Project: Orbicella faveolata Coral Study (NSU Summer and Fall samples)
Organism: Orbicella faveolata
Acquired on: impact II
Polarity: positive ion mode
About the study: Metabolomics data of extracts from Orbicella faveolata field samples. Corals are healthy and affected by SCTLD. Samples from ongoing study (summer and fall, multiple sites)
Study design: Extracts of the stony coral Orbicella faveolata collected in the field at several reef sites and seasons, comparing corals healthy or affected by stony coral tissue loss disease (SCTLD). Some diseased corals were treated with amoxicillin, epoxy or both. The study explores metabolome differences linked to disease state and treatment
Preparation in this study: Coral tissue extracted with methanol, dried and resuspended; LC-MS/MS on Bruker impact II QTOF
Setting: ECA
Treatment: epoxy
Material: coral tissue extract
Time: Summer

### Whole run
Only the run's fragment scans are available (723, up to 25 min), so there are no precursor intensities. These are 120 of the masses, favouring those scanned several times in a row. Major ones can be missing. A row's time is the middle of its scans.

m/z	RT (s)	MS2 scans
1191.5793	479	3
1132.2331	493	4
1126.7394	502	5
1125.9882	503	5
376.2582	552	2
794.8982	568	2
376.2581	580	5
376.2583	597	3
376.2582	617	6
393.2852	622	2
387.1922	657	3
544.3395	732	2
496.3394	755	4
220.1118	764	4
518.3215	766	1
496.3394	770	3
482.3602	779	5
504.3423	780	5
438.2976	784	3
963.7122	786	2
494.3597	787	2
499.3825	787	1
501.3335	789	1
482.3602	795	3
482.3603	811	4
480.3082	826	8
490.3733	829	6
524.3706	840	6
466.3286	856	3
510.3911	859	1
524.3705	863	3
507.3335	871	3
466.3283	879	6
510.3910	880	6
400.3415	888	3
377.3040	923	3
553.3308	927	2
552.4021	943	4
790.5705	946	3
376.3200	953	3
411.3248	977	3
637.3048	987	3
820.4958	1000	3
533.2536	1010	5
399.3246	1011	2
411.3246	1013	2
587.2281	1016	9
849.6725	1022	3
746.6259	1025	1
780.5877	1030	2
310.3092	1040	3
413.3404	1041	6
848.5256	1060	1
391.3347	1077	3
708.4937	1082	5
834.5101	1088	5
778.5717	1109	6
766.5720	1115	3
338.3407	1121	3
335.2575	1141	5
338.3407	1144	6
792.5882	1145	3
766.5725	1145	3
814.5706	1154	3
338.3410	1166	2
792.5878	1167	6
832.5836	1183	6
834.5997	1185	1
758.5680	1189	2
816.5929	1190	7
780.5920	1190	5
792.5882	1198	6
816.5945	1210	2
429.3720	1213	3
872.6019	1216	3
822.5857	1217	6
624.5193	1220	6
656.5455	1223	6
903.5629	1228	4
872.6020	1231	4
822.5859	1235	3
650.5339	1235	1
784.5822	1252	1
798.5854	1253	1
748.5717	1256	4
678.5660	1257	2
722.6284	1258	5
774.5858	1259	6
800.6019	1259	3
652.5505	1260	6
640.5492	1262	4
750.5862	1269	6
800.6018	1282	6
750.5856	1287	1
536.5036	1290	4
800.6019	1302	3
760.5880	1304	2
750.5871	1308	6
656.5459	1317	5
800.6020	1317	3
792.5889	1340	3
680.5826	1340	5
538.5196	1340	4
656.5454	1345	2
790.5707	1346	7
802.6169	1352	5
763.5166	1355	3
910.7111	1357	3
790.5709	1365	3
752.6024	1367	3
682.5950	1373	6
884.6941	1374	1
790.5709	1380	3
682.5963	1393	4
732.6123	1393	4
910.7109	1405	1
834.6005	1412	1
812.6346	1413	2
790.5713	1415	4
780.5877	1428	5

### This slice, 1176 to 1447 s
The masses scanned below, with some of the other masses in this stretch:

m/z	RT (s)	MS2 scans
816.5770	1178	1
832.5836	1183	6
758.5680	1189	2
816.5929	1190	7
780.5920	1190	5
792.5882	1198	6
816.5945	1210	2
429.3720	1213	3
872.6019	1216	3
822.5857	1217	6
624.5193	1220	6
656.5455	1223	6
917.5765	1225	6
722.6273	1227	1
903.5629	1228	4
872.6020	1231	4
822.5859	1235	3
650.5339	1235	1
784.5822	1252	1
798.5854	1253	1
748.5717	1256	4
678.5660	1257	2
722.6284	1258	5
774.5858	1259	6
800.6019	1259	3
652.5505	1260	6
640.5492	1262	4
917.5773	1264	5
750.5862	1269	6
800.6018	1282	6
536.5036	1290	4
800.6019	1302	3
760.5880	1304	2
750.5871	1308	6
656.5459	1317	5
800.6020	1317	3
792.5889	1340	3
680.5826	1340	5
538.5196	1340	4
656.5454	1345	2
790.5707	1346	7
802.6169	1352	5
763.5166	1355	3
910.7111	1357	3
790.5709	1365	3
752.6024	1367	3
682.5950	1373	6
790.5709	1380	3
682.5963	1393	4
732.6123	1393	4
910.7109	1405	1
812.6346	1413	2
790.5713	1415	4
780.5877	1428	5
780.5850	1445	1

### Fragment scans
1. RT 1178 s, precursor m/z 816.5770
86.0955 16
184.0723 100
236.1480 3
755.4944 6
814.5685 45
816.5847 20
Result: Tentative composition C46H82NNaO7P+. What was isolated is the M+2 isotope of that ion.

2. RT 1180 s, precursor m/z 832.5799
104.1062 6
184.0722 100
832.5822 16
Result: Ion C48H83NO8P+, likely [M+H]+ of C48H82NO8P; structure open. Likely class: Glycerophospholipids.
Fragment ions:
  104.1062 C5H14NO+
  832.5822 C48H83NO8P+ (precursor)

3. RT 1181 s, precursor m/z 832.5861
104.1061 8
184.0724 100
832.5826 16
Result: Tentative composition C48H83NO8P+. Likely class: Glycerophospholipids. A better scan would help confirm this.
Fragment ions:
  104.1061 C5H14NO+
  832.5826 C48H83NO8P+ (precursor)

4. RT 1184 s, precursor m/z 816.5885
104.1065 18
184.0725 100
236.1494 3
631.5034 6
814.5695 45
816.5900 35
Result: [M+H]+ of PC O-40:8, C48H82NO7P (rule-based lipid annotation).
Fragment ions:
  104.1065 C5H14NO+
  816.5900 C48H83NO7P+ (precursor)

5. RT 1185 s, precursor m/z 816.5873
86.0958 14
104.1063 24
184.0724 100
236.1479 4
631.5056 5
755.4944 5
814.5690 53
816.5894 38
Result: Lipid: PC O-40:8 (C48H82NO7P, [M+H]+).
Fragment ions:
  86.0958 C5H12N+
  104.1063 C5H14NO+
  816.5894 C48H83NO7P+ (precursor)

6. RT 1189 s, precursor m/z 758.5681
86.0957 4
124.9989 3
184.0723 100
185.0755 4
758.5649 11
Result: Tentatively the lipid PC 34:2 (C42H80NO8P, [M+H]+).

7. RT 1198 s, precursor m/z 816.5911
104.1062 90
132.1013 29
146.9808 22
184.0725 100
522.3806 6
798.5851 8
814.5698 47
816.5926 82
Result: Tentative composition C48H83NO7P+. A better scan would help confirm this.
Fragment ions:
  104.1062 C5H14NO+
  132.1013 C6H14NO2+
  816.5926 C48H83NO7P+ (precursor)

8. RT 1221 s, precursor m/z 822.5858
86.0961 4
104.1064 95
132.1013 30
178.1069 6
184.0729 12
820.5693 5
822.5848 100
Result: Tentative composition C50H80NO8+.
Fragment ions:
  104.1064 C5H14NO+
  132.1013 C6H14NO2+
  178.1069 C7H16NO4+
  822.5848 C50H80NO8+ (precursor)

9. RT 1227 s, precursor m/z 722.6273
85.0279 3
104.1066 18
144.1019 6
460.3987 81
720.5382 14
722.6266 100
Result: Ranked ion formulas (unconfirmed): C44H84NO6+ 0.63. Fragments with one fitting formula: 144.1019 C7H14NO2+, 104.1066 C5H14NO+. Often a marker: 104.1066 (choline); isomers are possible.

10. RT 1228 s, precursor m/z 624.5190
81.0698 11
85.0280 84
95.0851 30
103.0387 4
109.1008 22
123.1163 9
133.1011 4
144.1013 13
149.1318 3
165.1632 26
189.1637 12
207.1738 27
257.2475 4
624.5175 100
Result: Ranked ion formulas (unconfirmed): C37H70NO6+ 0.70. If C37H70NO6+: fragment formulas: 257.2475 C16H33O2+, 207.1738 C14H23O+, 189.1637 C14H21+, 165.1632 C12H21+, 149.1318 C11H17+, 133.1011 C10H13+, 123.1163 C9H15+, 109.1008 C8H13+, 103.0387 C4H7O3+, 95.0851 C7H11+, 85.0280 C4H5O2+, 81.0698 C6H9+.

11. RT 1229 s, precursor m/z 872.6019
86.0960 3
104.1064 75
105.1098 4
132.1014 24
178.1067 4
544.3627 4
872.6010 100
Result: Tentative composition C54H82NO8+.
Fragment ions:
  104.1064 C5H14NO+
  132.1014 C6H14NO2+
  178.1067 C7H16NO4+
  544.3627 C32H50NO6+
  872.6010 C54H82NO8+ (precursor)

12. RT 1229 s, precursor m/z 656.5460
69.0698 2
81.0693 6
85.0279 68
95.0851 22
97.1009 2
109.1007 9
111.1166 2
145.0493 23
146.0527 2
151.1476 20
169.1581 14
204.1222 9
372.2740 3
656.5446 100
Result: Fragments with one fitting formula: 151.1476 C11H19+, 109.1007 C8H13+, 95.0851 C7H11+, 85.0279 C4H5O2+, 81.0693 C6H9+.

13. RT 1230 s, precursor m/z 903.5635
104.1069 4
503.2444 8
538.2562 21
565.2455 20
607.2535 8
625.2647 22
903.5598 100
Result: Tentatively C=Cc1c(C)c2cc3nc(c4c5nc(cc6[nH]c(cc1[nH]2)c(C)c6CC)C(C)=C5C(=O)OC4(O)C(=O)OC)C(CCC(=O)OCC=C(C)CCCC(C)CCCC(C)CCCC(C)C)C3C or a related isomer (C55H74N4O7, [M+H]+). Likely class: Tetrapyrroles and derivatives.
Fragment ions:
  104.1069 C5H14NO+
  565.2455 C33H33N4O5+
  607.2535 C35H35N4O6+
  625.2647 C35H37N4O7+
  903.5598 C55H75N4O7+ (precursor)

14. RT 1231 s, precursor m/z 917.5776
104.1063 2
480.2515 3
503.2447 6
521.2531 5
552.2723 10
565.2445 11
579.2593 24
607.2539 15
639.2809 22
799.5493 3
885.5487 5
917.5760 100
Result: Ion C56H77N4O7+, likely [M+H]+ of C56H76N4O7; structure open. Likely class: Tetrapyrroles and derivatives. A better scan would help confirm this.
Candidates for C56H76N4O7 [M+H]+, with the chance of each:
  C=Cc1c(C)c2cc3nc(c4c5nc(cc6[nH]c(cc1[nH]2)c(C)c6CC)C(C)=C5C(=O)OC4(OC)C(=O)OC)C(CCC(=O)OCC=C(C)CCCC(C)CCCC(C)CCCC(C)C)C3C, p=0.29
  C=Cc1c2[nH]c(c1C)C=C1N=C(C(=C(O)C(=O)OC)C3=NC(=CC4=NC(=C2)C(C)=C4CC)C(C)=C3C(=O)OC)C(CCC(=O)OCC=C(C)CCCC(C)CCCC(C)CCCC(C)C)C1C, p=0.20
  something else, p=0.51
Fragment ions:
  104.1063 C5H14NO+
  480.2515 C32H34NO3+
  565.2445 C33H33N4O5+
  579.2593 C34H35N4O5+
  607.2539 C35H35N4O6+
  639.2809 C36H39N4O7+
  885.5487 C55H73N4O6+ loss of CH4O
  917.5760 C56H77N4O7+ (precursor)

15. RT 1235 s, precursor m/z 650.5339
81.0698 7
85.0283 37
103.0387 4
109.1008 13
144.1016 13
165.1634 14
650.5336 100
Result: Ranked ion formulas (unconfirmed): C39H72NO6+ 0.78. If C39H72NO6+: fragment formulas: 165.1634 C12H21+, 109.1008 C8H13+, 103.0387 C4H7O3+, 85.0283 C4H5O2+, 81.0698 C6H9+.

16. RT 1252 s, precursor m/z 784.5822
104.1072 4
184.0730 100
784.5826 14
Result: Ion C44H83NO8P+, likely [M+H]+ of C44H82NO8P; structure open. Likely class: Glycerophospholipids. A better scan would help confirm this.

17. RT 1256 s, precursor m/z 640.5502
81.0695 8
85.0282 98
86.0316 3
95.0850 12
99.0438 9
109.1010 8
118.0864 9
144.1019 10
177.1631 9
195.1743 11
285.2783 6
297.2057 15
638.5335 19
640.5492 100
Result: Ranked ion formulas (unconfirmed): C38H74NO6+ 0.87. If C38H74NO6+: peaks explained: 297.2057 C17H29O4+, 285.2783 C18H37O2+, 195.1743 C13H23O+, 177.1631 C13H21+, 109.1010 C8H13+, 99.0438 C5H7O2+, 95.0850 C7H11+, 85.0282 C4H5O2+, 81.0695 C6H9+.

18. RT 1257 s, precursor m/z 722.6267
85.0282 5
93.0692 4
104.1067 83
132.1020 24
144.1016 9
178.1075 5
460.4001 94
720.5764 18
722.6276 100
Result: Ranked ion formulas (unconfirmed): C44H84NO6+ 0.67. If C44H84NO6+: assigned ions: 460.4001 C26H54NO5+, 178.1075 C7H16NO4+, 93.0692 C7H9+, 85.0282 C4H5O2+.

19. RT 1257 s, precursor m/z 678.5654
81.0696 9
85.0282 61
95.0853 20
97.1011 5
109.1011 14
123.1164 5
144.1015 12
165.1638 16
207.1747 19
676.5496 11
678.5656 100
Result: Tentative composition C41H76NO6+. Another ion of the same compound would help confirm this.
Fragment ions:
  81.0696 C6H9+
  85.0282 C4H5O2+
  95.0853 C7H11+
  97.1011 C7H13+
  109.1011 C8H13+
  123.1164 C9H15+
  144.1015 C7H14NO2+
  165.1638 C12H21+
  207.1747 C14H23O+
  678.5656 C41H76NO6+ (precursor)

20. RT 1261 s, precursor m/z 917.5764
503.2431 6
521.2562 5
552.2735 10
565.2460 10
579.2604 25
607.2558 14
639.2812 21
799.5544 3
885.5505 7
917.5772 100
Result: Ion C56H77N4O7+, likely [M+H]+ of C56H76N4O7; structure open. Likely class: Tetrapyrroles and derivatives. A better scan would help confirm this.
Candidates for C56H76N4O7 [M+H]+, with the chance of each:
  C=Cc1c(C)c2cc3nc(c4c5nc(cc6[nH]c(cc1[nH]2)c(C)c6CC)C(C)=C5C(=O)OC4(OC)C(=O)OC)C(CCC(=O)OCC=C(C)CCCC(C)CCCC(C)CCCC(C)C)C3C, p=0.29
  C=Cc1c2[nH]c(c1C)C=C1N=C(C(=C(O)C(=O)OC)C3=NC(=CC4=NC(=C2)C(C)=C4CC)C(C)=C3C(=O)OC)C(CCC(=O)OCC=C(C)CCCC(C)CCCC(C)CCCC(C)C)C1C, p=0.20
  something else, p=0.51
Fragment ions:
  521.2562 C32H33N4O3+
  552.2735 C35H38NO5+
  565.2460 C33H33N4O5+
  579.2604 C34H35N4O5+
  607.2558 C35H35N4O6+
  639.2812 C36H39N4O7+
  799.5544 C52H71N4O3+ loss of C4H6O4
  885.5505 C55H73N4O6+ loss of CH4O
  917.5772 C56H77N4O7+ (precursor)

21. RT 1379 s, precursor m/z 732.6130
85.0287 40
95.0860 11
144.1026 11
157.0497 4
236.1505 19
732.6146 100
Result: Fragments with one fitting formula: 144.1026 C7H14NO2+, 95.0860 C7H11+, 85.0287 C4H5O2+.

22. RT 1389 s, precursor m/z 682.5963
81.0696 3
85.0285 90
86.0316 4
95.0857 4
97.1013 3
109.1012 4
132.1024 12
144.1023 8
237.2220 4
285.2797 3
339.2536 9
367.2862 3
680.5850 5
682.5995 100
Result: Ranked ion formulas (unconfirmed): C41H80NO6+ 0.85. If C41H80NO6+: assigned ions: 339.2536 C20H35O4+, 237.2220 C16H29O+, 109.1012 C8H13+, 95.0857 C7H11+, 85.0285 C4H5O2+.

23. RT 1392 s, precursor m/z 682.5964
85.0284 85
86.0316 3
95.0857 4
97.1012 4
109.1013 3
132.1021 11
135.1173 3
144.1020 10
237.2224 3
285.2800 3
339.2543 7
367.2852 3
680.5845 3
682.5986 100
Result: Ranked ion formulas (unconfirmed): C41H80NO6+ 0.85. If C41H80NO6+: assigned product ions: 97.1012 C7H13+, 95.0857 C7H11+, 85.0284 C4H5O2+.

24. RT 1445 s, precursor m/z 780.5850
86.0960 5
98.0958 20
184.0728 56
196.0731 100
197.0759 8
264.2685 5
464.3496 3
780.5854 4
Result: Tentative composition C45H83NO7P+. Likely class: Glycerophospholipids.
Fragment ions:
  86.0960 C5H12N+
  98.0958 C6H12N+
  196.0731 C6H15NO4P+
  264.2685 C18H34N+
  780.5854 C45H83NO7P+ (precursor)

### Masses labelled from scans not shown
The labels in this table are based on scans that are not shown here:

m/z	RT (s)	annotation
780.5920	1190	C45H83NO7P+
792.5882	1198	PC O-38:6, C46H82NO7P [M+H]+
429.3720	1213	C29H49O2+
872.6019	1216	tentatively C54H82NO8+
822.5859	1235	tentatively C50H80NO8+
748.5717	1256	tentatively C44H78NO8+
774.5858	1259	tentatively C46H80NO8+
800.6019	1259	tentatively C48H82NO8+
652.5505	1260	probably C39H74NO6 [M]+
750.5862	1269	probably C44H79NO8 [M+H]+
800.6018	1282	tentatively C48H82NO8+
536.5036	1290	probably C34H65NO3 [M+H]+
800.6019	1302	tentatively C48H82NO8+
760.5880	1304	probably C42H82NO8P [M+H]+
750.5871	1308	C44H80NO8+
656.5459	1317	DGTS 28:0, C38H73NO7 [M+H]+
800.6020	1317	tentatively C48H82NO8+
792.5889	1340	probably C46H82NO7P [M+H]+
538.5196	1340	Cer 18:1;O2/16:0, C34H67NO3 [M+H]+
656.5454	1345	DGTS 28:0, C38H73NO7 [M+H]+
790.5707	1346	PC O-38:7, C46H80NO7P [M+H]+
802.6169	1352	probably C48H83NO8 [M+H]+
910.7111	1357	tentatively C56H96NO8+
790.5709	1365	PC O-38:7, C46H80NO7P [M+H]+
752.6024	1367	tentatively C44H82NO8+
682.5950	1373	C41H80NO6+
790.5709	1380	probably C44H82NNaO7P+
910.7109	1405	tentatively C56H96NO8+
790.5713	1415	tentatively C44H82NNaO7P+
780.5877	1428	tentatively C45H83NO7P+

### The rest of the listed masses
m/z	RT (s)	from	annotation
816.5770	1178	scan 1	perhaps an isotope peak of C46H82NNaO7P+
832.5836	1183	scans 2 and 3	probably C48H82NO8P [M+H]+
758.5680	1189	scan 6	tentatively PC 34:2, C42H80NO8P [M+H]+
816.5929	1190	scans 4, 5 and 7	PC O-40:8, C48H82NO7P [M+H]+
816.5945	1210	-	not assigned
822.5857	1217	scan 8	tentatively C50H80NO8+
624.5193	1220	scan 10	not assigned
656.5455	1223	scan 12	not assigned
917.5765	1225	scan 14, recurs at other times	probably C56H76N4O7 [M+H]+ (perhaps background, or a peak's tail)
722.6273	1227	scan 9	not assigned
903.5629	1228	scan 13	tentatively C=Cc1c(C)c2cc3nc(c4c5nc(cc6[nH]c(cc1[nH]2)c(C)c6CC)C(C)=C5C(=O)OC4(O)C(=O)OC)C(CCC(=O)OCC=C(C)CCCC(C)CCCC(C)CCCC(C)C)C3C or an isomer, C55H74N4O7 [M+H]+
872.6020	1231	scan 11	tentatively C54H82NO8+
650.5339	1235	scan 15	not assigned
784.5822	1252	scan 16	probably C44H82NO8P [M+H]+
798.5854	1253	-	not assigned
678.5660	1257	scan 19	tentatively C41H76NO6+
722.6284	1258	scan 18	not assigned
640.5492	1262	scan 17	not assigned
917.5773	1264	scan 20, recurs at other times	probably C56H76N4O7 [M+H]+ (perhaps background, or a peak's tail)
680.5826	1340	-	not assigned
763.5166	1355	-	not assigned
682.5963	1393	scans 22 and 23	not assigned
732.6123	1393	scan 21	not assigned
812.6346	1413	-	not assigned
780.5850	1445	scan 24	tentatively C45H83NO7P+